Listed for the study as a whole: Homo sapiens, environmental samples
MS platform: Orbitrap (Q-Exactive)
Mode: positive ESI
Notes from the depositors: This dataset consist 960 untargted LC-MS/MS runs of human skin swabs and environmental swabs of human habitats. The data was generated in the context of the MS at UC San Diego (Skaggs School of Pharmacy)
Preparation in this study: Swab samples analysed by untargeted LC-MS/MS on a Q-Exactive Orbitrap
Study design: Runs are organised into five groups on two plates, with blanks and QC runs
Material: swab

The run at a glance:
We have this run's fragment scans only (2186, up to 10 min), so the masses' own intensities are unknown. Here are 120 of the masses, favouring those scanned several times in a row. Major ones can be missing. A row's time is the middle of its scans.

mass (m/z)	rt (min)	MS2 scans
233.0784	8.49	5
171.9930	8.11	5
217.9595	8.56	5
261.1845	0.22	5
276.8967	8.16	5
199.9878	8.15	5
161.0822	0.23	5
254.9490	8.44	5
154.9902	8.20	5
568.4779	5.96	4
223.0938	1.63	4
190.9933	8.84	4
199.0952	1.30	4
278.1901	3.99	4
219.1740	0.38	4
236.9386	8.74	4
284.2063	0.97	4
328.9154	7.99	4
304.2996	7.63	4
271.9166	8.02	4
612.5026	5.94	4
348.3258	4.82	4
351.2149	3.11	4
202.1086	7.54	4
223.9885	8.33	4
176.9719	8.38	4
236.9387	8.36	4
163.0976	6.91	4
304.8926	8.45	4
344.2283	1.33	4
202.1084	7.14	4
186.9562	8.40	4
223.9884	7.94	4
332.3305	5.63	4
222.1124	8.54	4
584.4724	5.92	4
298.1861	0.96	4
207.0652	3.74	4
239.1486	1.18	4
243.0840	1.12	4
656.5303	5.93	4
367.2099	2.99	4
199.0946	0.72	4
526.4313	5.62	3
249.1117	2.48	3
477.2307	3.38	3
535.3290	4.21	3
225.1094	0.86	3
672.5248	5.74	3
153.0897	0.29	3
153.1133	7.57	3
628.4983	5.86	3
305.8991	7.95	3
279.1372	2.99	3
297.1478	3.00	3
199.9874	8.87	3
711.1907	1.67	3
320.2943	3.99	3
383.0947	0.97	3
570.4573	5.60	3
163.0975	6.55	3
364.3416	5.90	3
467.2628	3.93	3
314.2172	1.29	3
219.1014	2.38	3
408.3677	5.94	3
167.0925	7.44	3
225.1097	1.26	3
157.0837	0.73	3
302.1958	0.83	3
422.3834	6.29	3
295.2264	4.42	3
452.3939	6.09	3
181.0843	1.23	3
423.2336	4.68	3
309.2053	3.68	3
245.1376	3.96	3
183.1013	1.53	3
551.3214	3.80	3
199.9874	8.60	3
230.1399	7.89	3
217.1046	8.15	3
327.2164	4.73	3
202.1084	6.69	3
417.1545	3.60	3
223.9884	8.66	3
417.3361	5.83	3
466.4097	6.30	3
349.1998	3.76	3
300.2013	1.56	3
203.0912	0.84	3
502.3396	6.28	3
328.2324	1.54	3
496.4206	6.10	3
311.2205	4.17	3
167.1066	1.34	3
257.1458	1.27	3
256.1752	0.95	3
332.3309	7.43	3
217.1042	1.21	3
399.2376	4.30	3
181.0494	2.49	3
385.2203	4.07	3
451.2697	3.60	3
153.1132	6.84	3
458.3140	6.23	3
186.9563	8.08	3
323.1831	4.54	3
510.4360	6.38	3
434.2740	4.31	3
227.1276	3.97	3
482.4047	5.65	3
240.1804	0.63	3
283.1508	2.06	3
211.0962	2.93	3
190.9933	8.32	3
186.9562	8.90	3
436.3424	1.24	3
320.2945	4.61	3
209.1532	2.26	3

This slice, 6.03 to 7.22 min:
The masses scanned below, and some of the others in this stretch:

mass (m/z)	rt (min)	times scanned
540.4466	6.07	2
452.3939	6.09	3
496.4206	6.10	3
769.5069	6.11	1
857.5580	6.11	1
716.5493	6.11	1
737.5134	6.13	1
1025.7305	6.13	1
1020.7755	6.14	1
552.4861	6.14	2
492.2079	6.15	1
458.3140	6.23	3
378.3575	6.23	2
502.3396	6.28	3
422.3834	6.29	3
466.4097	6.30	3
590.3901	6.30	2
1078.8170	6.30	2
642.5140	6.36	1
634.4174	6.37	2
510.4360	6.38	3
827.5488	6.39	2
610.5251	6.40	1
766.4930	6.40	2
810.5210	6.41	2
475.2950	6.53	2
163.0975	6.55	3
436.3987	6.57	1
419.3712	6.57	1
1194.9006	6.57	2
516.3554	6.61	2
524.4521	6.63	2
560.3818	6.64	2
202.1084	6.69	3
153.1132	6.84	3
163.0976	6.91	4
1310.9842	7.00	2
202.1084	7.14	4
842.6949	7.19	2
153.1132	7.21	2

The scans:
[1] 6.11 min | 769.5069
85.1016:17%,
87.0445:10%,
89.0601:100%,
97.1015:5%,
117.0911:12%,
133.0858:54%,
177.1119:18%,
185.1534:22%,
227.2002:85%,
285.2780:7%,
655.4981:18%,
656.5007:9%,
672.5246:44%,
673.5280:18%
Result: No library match. Formula: undetermined. Small ions: 117.0911 C6H13O2+, 97.1015 C7H13+, 89.0601 C4H9O2+, 87.0445 C4H7O2+, 85.1016 C6H13+. Commonly read as 89.0601 (polyethylene glycol unit), though other structures fit.

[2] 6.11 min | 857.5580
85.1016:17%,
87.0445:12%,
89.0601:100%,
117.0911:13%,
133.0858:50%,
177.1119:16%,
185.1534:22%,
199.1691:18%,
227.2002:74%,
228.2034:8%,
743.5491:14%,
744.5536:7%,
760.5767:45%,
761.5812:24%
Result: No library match. Formula: undetermined. Small ions: 117.0911 C6H13O2+, 89.0601 C4H9O2+, 87.0445 C4H7O2+, 85.1016 C6H13+. Commonly read as 89.0601 (polyethylene glycol unit), though other structures fit.

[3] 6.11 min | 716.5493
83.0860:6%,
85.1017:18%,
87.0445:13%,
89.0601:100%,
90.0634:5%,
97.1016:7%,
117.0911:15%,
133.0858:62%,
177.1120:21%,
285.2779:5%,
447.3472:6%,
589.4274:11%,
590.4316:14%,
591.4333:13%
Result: Tentatively CCCCCCCCCCCCCCOCCOCCOCCOCCOCCOCCOCCOCCOCCOCCOCCO or a related isomer (C36H74O12, [M+NH4]+). Likely class: Organooxygen compounds.
Peak formulas, by exact mass: 83.0860 = C6H11+ | 85.1017 = C6H13+ | 87.0445 = C4H7O2+ | 89.0601 = C4H9O2+ | 97.1016 = C7H13+ | 117.0911 = C6H13O2+ | 177.1120 = C8H17O4+ | 285.2779 = C18H37O2+

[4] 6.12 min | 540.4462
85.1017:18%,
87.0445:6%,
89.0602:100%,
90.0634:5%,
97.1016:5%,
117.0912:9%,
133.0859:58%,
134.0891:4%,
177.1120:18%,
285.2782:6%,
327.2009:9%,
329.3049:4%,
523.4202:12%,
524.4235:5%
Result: Tentatively CCCCCCCCCCCCCCOCCOCCOCCOCCOCCOCCOCCO or a related isomer (C28H58O8, [M+NH4]+).
Peak formulas, by exact mass: 85.1017 = C6H13+ | 87.0445 = C4H7O2+ | 97.1016 = C7H13+ | 117.0912 = C6H13O2+ | 285.2782 = C18H37O2+ | 327.2009 = C14H31O8+ | 523.4202 = C28H59O8+ (NH3 lost)

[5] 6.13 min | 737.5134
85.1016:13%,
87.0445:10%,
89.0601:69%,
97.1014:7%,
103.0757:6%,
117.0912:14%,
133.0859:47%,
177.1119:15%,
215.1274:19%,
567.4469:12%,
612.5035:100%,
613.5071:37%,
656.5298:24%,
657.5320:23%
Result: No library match. Formula: undetermined. Small ions: 117.0912 C6H13O2+, 103.0757 C5H11O2+, 97.1014 C7H13+, 89.0601 C4H9O2+, 87.0445 C4H7O2+, 85.1016 C6H13+. Commonly read as 89.0601 (polyethylene glycol unit), though other structures fit.

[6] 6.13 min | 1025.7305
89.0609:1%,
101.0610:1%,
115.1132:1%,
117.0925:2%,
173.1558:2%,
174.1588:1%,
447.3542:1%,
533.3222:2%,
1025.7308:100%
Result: Ion formula probably C52H106NaO17+. Another ion of the same compound would help confirm this.

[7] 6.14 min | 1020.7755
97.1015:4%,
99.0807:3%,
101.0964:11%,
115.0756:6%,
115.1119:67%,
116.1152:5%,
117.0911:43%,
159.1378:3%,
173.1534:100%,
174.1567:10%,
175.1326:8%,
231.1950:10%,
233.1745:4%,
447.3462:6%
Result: Ion formula probably C52H110NO17+.
Chance of each structure for C52H106O17 [M+NH4]+: CCCCOCC(C)OCC(C)OCC(C)OCC(C)OCC(C)OCC(C)OCC(C)OCC(C)OCC(C)OCC(C)OCC(C)OCC(C)OCC(C)OCC(C)OCC(C)OCC(C)O, p=48% | not listed, p=52%
Peak formulas, by exact mass: 101.0964 = C6H13O+ | 115.0756 = C6H11O2+ | 115.1119 = C7H15O+ | 117.0911 = C6H13O2+ | 173.1534 = C10H21O2+ | 175.1326 = C9H19O3+ | 231.1950 = C13H27O3+ | 233.1745 = C12H25O4+ | 447.3462 = C28H47O4+

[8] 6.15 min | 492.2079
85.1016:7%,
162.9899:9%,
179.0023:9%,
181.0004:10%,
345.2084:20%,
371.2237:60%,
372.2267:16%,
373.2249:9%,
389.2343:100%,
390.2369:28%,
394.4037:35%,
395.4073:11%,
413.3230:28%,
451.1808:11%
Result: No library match. Formula: undetermined. Small ions: 85.1016 C6H13+.

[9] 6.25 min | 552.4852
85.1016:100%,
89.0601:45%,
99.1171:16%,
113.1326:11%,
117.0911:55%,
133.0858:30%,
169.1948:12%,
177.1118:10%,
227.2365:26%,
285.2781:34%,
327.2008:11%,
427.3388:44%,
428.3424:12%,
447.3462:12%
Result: Likely formula C30H62O7 ([M+NH4]+, ion C30H66NO7+).
Chance of each structure for C30H62O7 [M+NH4]+: CCCCCCCCCCCCOCC(C)OCC(C)OCC(C)OCC(C)OCC(C)OCC(C)O, p=43% | not listed, p=57%
Peak formulas, by exact mass: 85.1016 = C6H13+ | 99.1171 = C7H15+ | 113.1326 = C8H17+ | 117.0911 = C6H13O2+ | 169.1948 = C12H25+ | 227.2365 = C15H31O+ | 285.2781 = C18H37O2+

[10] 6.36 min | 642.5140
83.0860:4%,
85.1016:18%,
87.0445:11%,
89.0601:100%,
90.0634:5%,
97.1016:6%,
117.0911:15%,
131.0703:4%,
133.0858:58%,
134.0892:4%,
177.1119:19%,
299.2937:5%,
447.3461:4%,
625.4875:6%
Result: Composition C33H72NO10+; not identified further.
Peak formulas, by exact mass: 83.0860 = C6H11+ | 85.1016 = C6H13+ | 87.0445 = C4H7O2+ | 89.0601 = C4H9O2+ | 97.1016 = C7H13+ | 117.0911 = C6H13O2+ | 177.1119 = C8H17O4+ | 299.2937 = C19H39O2+ | 625.4875 = C33H69O10+ (NH3 lost)

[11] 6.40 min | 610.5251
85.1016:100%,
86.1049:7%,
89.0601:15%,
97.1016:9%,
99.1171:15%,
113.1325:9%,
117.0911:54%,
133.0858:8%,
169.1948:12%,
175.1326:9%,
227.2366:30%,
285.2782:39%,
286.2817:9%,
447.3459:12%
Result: Likely formula C33H68O8 ([M+NH4]+, ion C33H72NO8+). Likely class: Organooxygen compounds.
Chance of each structure for C33H68O8 [M+NH4]+: CCCCCCCCCCCCOCC(C)OCC(C)OCC(C)OCC(C)OCC(C)OCC(C)OCC(C)O (in silico), p=20% | not listed, p=80%
Peak formulas, by exact mass: 85.1016 = C6H13+ | 97.1016 = C7H13+ | 99.1171 = C7H15+ | 113.1325 = C8H17+ | 117.0911 = C6H13O2+ | 169.1948 = C12H25+ | 175.1326 = C9H19O3+ | 227.2366 = C15H31O+ | 285.2782 = C18H37O2+

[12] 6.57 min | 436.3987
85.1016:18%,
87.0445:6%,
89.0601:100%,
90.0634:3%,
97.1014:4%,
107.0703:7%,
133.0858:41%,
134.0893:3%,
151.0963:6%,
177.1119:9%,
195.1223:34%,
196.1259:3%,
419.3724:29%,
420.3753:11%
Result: Likely 2-[2-[2-(2-hexadecoxyethoxy)ethoxy]ethoxy]ethanol, CCCCCCCCCCCCCCCCOCCOCCOCCOCCO or a close isomer (C24H50O5, [M+NH4]+). Likely class: Organooxygen compounds.
Peak formulas, by exact mass: 85.1016 = C6H13+ | 87.0445 = C4H7O2+ | 97.1014 = C7H13+ | 107.0703 = C4H11O3+ | 151.0963 = C6H15O4+ | 195.1223 = C8H19O5+ | 419.3724 = C24H51O5+ (NH3 lost)

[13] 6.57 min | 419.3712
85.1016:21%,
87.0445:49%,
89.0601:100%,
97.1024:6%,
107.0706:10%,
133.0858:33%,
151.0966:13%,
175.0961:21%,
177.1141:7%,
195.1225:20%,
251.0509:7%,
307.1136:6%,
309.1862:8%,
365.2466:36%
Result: Appears at about the same time as scan 12, and together they fit one molecule, C24H50O5, as [M+NH4]+ there and [M+H]+ here. The ion is then C24H51O5+.
Chance of each structure for C24H50O5 [M+H]+: 2-[2-[2-(2-hexadecoxyethoxy)ethoxy]ethoxy]ethanol, CCCCCCCCCCCCCCCCOCCOCCOCCOCCO, p=53% | not listed, p=47%
Peak formulas, by exact mass: 85.1016 = C6H13+ | 87.0445 = C4H7O2+ | 107.0706 = C4H11O3+ | 151.0966 = C6H15O4+ | 175.0961 = C8H15O4+ | 195.1225 = C8H19O5+

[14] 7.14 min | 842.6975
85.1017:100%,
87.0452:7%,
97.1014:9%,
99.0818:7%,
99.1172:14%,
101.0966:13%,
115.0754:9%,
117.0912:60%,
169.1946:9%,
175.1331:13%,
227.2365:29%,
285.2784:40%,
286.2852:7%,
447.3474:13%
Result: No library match. Formula: undetermined. Small ions: 169.1946 C12H25+, 117.0912 C6H13O2+, 115.0754 C6H11O2+, 101.0966 C6H13O+, 99.1172 C7H15+, 97.1014 C7H13+, 85.1017 C6H13+.

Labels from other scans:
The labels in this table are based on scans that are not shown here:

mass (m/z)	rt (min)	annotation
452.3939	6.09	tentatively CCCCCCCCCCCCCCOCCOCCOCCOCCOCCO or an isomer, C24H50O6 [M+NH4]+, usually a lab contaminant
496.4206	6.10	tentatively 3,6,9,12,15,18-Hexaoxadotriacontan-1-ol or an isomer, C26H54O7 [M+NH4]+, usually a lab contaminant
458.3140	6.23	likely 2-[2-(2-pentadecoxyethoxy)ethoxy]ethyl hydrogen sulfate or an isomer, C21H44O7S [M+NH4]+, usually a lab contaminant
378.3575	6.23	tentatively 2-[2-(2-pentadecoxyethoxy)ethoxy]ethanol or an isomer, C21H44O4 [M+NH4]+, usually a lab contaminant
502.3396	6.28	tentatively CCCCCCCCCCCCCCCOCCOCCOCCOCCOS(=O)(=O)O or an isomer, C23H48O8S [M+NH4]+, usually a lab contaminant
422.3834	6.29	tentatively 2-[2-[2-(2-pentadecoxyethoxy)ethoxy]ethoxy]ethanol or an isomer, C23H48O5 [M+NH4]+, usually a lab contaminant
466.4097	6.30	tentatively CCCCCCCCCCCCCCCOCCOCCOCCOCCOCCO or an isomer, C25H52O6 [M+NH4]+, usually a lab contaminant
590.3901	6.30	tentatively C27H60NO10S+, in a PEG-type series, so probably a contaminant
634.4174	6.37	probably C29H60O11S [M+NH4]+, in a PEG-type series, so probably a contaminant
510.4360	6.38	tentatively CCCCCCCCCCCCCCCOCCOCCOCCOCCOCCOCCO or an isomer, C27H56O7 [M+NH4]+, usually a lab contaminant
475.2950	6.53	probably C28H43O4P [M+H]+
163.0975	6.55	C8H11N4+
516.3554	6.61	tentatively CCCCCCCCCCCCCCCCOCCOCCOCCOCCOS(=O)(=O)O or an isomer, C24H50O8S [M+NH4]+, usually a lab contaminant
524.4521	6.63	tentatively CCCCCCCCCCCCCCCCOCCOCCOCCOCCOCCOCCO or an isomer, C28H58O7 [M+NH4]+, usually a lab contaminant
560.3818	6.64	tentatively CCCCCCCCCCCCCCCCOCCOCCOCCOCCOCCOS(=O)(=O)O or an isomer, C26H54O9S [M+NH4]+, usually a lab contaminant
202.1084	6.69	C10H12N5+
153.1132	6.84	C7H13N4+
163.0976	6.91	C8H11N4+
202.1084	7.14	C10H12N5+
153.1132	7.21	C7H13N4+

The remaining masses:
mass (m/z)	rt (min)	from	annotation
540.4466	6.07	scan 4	tentatively CCCCCCCCCCCCCCOCCOCCOCCOCCOCCOCCOCCO or an isomer, C28H58O8 [M+NH4]+, usually a lab contaminant
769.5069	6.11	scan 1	no label
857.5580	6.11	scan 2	no label
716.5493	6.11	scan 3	tentatively CCCCCCCCCCCCCCOCCOCCOCCOCCOCCOCCOCCOCCOCCOCCOCCO or an isomer, C36H74O12 [M+NH4]+, usually a lab contaminant
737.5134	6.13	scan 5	no label
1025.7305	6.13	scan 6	tentatively C52H106NaO17+
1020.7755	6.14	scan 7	tentatively C52H110NO17+
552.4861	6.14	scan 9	probably C30H62O7 [M+NH4]+
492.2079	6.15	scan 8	no label
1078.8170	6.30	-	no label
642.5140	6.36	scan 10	C33H72NO10+, in a PEG-type series, so probably a contaminant
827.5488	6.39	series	likely an ethoxylated polymer, in a series 44.026 Da apart in neutral mass
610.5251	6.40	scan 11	probably C33H68O8 [M+NH4]+
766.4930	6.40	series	likely an ethoxylated polymer, in a series 44.026 Da apart in neutral mass
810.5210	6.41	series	likely an ethoxylated polymer, in a series 44.026 Da apart in neutral mass
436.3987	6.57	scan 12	likely 2-[2-[2-(2-hexadecoxyethoxy)ethoxy]ethoxy]ethanol or an isomer, C24H50O5 [M+NH4]+, usually a lab contaminant
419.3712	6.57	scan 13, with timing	probably [M+H]+ of the molecule that gives 436.3987 (C24H50O5), usually a lab contaminant
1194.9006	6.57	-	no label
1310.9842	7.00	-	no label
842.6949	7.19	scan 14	no label

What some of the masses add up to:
- At 6.57 min, 2 masses probably come from one molecule, likely 2-[2-[2-(2-hexadecoxyethoxy)ethoxy]ethoxy]ethanol or an isomer (C24H50O5), usually a lab contaminant: 436.3987 [M+NH4]+ and 419.3712 [M+H]+.